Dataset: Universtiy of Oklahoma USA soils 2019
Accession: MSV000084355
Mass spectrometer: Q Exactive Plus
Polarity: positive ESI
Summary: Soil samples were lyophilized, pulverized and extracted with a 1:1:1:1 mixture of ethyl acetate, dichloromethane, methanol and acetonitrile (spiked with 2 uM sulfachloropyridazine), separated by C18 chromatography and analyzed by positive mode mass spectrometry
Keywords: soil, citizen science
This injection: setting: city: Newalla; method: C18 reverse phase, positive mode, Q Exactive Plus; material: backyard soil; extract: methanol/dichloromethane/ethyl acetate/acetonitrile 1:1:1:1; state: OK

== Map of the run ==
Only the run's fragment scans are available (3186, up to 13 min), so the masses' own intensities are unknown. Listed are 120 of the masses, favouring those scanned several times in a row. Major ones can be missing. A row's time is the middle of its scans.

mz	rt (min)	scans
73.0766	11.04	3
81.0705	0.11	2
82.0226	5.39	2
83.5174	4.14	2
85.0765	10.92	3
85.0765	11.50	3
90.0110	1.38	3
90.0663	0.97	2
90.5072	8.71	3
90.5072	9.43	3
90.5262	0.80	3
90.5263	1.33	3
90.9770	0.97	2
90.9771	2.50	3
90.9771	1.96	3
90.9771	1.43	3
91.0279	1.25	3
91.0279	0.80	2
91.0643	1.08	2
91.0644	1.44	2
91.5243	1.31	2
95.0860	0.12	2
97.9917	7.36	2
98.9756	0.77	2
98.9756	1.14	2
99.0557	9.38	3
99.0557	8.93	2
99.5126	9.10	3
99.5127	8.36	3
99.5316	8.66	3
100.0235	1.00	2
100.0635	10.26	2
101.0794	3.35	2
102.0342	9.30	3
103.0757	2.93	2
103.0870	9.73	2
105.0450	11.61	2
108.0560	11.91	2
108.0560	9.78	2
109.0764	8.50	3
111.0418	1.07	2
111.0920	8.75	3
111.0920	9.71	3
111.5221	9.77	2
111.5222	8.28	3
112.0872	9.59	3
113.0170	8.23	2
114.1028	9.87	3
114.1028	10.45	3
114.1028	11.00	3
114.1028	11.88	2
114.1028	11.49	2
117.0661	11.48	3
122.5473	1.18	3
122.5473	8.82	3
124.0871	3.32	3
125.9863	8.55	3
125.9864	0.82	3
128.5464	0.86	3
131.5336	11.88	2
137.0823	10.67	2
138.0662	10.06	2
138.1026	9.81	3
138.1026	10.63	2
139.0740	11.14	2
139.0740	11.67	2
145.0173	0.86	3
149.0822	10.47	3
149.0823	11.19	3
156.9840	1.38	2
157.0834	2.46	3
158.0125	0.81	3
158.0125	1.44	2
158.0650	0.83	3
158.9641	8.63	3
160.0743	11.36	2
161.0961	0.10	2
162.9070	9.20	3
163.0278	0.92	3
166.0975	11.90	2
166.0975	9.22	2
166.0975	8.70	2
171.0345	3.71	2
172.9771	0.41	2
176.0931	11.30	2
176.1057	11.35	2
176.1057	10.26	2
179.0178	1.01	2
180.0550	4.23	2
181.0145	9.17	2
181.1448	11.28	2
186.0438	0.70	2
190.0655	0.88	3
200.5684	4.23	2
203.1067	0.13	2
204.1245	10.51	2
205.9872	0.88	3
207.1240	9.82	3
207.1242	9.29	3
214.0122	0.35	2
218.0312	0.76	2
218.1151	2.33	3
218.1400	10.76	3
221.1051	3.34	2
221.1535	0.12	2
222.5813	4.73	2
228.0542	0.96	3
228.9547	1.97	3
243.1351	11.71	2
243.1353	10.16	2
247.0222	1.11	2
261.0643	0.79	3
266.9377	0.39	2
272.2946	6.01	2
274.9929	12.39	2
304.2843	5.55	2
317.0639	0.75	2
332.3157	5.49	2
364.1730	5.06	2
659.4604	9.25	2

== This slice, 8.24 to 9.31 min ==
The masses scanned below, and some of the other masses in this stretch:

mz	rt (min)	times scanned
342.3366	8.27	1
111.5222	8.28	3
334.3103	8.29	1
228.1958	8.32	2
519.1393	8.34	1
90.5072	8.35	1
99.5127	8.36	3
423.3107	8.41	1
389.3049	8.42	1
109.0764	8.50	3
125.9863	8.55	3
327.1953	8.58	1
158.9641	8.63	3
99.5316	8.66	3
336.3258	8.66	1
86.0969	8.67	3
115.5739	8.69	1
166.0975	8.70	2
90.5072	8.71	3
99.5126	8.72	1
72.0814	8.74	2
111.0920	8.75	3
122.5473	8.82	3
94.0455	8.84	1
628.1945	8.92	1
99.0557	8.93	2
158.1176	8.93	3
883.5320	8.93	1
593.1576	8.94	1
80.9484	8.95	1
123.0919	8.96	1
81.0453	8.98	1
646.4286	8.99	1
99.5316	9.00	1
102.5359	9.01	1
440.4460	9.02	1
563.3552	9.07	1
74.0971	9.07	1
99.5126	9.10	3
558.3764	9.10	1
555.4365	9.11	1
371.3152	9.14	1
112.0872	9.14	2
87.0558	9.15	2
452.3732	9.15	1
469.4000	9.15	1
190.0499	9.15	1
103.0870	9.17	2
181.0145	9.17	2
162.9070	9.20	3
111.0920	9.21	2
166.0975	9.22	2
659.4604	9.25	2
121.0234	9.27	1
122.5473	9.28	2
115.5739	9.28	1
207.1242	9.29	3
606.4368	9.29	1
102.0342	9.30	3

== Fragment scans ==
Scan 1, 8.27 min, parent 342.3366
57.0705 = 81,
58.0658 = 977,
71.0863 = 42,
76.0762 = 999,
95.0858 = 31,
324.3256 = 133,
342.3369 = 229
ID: Assigned ions: 324.3256 C21H42NO+, 76.0762 C3H10NO+, 58.0658 C3H8N+, 57.0705 C4H9+. Ion C21H44NO2+, likely [M+H]+ of C21H43NO2; structure open. Likely class: Fatty Acyls.
Possible structures for C21H43NO2 [M+H]+ (probability):
N-(2-hydroxypropyl)octadecanamide, CCCCCCCCCCCCCCCCCC(=O)NCC(C)O 48%
other 52%

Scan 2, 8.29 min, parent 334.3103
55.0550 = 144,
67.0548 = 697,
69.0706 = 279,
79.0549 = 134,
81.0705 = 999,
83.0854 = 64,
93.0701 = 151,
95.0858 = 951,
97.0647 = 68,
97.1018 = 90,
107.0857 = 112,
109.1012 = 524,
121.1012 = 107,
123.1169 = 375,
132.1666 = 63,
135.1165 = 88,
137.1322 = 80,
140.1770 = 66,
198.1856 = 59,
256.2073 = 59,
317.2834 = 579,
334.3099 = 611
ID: Fragment formulas: 317.2834 C22H37O+, 123.1169 C9H15+, 109.1012 C8H13+, 95.0858 C7H11+, 81.0705 C6H9+, 67.0548 C5H7+. The ion is C22H40NO+.

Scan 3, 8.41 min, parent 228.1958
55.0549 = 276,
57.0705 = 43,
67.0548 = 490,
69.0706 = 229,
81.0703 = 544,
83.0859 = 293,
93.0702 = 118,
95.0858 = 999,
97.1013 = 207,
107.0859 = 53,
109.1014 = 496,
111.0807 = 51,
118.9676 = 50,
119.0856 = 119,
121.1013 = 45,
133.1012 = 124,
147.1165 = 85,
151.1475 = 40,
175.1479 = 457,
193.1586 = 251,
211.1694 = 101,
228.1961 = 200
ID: Fragments: 109.1014 C8H13+, 95.0858 C7H11+, 81.0703 C6H9+. The ion is C13H26NO2+.

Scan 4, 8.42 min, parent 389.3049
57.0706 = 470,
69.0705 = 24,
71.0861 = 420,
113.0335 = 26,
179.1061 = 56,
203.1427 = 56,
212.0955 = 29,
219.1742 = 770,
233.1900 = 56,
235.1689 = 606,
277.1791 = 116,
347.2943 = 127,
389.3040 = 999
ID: Assigned product ions: 235.1689 C15H23O2+, 219.1742 C15H23O+, 71.0861 C5H11+, 57.0706 C4H9+. The ion is C25H41O3+.

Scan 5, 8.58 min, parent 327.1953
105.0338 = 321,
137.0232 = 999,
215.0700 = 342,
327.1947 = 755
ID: Marker ions: 105.0338 benzoyl. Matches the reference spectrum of Octabenzone. Formula C21H26O3, ion [M+H]+, structure CCCCCCCCOc1ccc(C(=O)c2ccccc2)c(O)c1. Belongs to Benzenoids > Benzene and substituted derivatives.

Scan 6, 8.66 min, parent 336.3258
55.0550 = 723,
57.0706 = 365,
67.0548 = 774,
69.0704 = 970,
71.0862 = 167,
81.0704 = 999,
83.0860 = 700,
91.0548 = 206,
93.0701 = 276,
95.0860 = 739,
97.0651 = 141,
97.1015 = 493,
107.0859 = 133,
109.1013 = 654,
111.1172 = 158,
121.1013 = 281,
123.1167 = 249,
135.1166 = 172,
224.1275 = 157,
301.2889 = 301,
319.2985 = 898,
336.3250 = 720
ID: Assigned ions: 319.2985 C22H39O+, 81.0704 C6H9+, 69.0704 C5H9+, 67.0548 C5H7+. The ion is C22H42NO+.

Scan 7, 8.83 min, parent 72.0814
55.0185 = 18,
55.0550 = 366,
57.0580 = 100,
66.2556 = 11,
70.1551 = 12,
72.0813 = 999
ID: Precursor loses NH3 to 55.0550. Best ion formula, uncertain: C4H10N+.

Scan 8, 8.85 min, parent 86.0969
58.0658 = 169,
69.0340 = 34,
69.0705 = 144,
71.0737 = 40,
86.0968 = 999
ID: Precursor loses NH3 to 69.0705, C2H4 to 58.0658. Assigned ions: 69.0705 C5H9+, 58.0658 C3H8N+. Ion C5H12N+, likely [M+H]+ of C5H11N; structure open.
Possible structures for C5H11N [M+H]+ (probability):
Piperidine, C1CCNCC1 40%
3-methylbutan-1-imine, CC(C)CC=N 10%
2-methylbutan-1-imine, CCC(C)C=N 4%
other 46%

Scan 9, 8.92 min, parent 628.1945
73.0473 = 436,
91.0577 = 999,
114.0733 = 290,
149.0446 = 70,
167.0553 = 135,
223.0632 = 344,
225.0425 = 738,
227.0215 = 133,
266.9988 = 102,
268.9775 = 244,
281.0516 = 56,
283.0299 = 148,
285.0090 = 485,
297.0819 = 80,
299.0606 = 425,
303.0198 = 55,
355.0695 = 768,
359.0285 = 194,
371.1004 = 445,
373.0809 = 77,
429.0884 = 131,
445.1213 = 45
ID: Likely siloxane background ion.

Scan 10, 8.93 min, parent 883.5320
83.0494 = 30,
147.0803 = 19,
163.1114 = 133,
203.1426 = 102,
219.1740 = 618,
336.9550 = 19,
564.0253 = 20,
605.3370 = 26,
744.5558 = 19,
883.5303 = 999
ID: Best ion formula, uncertain: C52H76NaO10+. This ion alone may not settle the call.

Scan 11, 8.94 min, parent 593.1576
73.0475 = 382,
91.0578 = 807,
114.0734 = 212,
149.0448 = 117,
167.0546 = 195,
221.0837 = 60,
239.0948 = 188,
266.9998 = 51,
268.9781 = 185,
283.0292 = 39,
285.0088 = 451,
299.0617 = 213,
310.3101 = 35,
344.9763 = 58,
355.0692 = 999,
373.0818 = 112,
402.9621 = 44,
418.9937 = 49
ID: Likely siloxane background ion.

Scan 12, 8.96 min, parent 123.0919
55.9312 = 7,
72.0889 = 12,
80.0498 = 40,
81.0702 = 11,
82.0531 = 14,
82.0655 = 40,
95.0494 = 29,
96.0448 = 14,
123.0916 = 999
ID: Fragment formulas: 82.0655 C5H8N+, 81.0702 C6H9+, 80.0498 C5H6N+. The ion is C7H11N2+.

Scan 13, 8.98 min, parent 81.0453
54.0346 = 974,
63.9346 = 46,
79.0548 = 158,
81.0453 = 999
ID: Ion C4H5N2+, likely [M+H]+ of C4H4N2; structure open.
Possible structures for C4H4N2 [M+H]+ (probability):
Pyrimidine, c1cncnc1 16%
Pyrazine, c1cnccn1 13%
Pyridazine, c1ccnnc1 4%
other 67%

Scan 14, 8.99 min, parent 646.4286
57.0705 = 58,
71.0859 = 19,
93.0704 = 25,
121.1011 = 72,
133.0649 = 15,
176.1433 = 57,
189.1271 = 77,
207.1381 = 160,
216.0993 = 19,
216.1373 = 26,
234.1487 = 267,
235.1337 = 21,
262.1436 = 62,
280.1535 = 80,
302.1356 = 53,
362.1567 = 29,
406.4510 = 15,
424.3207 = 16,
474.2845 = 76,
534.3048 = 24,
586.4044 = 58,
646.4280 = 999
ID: Best ion formula, uncertain: C35H61NNaO8+. This scan alone may not settle the call.

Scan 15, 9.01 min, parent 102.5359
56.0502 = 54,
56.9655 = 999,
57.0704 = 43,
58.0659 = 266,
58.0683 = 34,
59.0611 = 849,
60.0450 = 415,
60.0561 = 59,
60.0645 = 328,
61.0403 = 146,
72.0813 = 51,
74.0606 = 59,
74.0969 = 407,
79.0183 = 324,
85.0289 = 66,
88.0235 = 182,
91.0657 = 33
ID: Unknown.

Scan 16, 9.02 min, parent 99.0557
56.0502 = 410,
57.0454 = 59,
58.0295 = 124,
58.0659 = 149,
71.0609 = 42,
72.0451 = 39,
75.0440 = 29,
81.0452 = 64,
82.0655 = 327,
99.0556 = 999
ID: Peaks explained: 58.0295 C2H4NO+, 56.0502 C3H6N+. The ion is C4H7N2O+.

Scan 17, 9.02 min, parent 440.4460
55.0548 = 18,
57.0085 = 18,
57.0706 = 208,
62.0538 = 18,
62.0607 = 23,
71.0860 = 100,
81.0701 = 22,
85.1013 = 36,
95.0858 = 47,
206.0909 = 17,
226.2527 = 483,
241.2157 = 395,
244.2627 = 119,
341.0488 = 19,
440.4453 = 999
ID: Fragment formulas: 244.2627 C15H34NO+, 241.2157 C15H29O2+, 226.2527 C15H32N+, 95.0858 C7H11+, 71.0860 C5H11+, 57.0706 C4H9+. Ion C28H58NO2+, likely [M+H]+ of C28H57NO2; structure open. Likely class: Fatty Acyls.

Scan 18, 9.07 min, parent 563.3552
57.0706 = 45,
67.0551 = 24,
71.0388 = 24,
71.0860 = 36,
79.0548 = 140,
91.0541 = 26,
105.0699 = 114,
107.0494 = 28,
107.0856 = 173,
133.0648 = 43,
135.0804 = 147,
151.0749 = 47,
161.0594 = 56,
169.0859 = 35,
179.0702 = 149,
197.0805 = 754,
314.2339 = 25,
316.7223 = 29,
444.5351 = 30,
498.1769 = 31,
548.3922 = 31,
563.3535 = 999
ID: Small ions: 107.0856 C8H11+, 105.0699 C8H9+, 79.0548 C6H7+, 57.0706 C4H9+. Ranked ion formulas (unconfirmed): C32H51O8+ 0.08.

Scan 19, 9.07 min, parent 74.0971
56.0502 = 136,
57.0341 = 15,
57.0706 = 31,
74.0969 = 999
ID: Precursor loses NH3 to 57.0706. The ion is C4H12N+.

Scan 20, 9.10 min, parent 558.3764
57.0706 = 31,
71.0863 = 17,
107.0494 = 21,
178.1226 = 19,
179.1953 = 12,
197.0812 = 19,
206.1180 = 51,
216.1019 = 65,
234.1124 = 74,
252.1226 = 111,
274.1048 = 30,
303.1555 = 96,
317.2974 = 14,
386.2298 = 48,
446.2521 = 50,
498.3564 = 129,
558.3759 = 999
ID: Precursor loses C2H4O2 to 498.3564. Small ions: 71.0863 C5H11+, 57.0706 C4H9+. Ranked ion formulas (unconfirmed): C26H57NO9P+ 0.23.

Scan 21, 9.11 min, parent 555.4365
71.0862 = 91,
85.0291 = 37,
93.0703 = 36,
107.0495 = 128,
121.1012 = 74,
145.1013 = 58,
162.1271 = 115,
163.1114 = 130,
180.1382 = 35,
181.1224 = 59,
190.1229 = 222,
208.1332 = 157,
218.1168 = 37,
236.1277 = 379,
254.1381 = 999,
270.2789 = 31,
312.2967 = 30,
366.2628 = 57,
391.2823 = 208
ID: Small ions: 145.1013 C11H13+, 121.1012 C9H13+, 71.0862 C5H11+. Ranked ion formulas (unconfirmed): C31H59N2O6+ 0.34.

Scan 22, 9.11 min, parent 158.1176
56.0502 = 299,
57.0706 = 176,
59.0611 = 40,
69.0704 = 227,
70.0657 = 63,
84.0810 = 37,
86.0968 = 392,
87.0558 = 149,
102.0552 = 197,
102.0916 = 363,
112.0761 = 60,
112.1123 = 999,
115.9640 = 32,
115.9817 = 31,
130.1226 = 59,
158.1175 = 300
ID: Ion C8H16NO2+, likely [M+H]+ of C8H15NO2; structure open.
Possible structures for C8H15NO2 [M+H]+ (probability):
2-(ethenylamino)-4-methylpentanoic acid, C=CNC(CC(C)C)C(=O)O 13%
2-methyl-4-(2-methylpropyl)-1,3-oxazolidin-5-one, CC(C)CC1NC(C)OC1=O 4%
other 83%

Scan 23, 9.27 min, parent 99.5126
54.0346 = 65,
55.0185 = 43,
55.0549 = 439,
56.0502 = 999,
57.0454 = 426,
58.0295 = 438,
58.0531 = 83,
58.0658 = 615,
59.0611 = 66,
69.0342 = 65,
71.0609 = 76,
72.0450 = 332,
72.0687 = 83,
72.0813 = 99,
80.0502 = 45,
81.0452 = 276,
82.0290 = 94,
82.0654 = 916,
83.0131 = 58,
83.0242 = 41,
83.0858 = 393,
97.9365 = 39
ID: Not annotated.

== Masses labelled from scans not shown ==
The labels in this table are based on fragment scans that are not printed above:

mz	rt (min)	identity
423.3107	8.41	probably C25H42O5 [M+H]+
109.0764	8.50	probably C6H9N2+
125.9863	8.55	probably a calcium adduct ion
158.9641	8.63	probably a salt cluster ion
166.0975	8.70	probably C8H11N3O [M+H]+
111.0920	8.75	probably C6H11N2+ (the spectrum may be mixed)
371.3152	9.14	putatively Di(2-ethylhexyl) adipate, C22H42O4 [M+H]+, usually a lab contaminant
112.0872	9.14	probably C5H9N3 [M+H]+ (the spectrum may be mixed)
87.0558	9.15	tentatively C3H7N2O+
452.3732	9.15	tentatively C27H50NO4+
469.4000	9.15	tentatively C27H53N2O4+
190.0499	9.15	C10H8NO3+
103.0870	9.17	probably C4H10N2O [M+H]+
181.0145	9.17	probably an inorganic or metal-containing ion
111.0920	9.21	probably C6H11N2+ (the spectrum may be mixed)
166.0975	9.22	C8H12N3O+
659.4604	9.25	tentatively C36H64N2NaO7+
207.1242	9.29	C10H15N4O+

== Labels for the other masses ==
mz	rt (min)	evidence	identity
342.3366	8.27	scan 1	probably C21H43NO2 [M+H]+
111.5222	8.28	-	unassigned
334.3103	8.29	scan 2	C22H40NO+
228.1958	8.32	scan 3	C13H26NO2+
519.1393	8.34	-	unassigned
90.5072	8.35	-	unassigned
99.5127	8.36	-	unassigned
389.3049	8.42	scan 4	C25H41O3+
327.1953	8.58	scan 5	putatively Octabenzone, C21H26O3 [M+H]+, usually a lab contaminant
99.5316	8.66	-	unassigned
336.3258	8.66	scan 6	C22H42NO+
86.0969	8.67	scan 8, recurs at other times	probably C5H11N [M+H]+ (perhaps background, or a peak's tail)
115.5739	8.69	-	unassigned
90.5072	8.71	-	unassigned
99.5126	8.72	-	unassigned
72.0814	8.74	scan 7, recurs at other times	tentatively C4H10N+ (perhaps background, or a peak's tail)
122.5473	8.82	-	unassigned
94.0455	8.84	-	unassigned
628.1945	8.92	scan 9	probably a siloxane background ion
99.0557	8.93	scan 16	C4H7N2O+
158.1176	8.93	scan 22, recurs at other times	probably C8H15NO2 [M+H]+ (perhaps background, or a peak's tail)
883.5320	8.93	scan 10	tentatively C52H76NaO10+
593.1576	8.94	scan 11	probably a siloxane background ion
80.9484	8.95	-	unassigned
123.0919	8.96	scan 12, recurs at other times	C7H11N2+ (perhaps background, or a peak's tail)
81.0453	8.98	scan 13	probably C4H4N2 [M+H]+
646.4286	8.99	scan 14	tentatively C35H61NNaO8+
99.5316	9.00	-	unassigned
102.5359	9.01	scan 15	unassigned
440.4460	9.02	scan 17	probably C28H57NO2 [M+H]+
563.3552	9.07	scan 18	unassigned
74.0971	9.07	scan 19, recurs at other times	probably C4H12N+ (perhaps background, or a peak's tail)
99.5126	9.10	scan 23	unassigned
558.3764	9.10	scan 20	unassigned
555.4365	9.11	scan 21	unassigned
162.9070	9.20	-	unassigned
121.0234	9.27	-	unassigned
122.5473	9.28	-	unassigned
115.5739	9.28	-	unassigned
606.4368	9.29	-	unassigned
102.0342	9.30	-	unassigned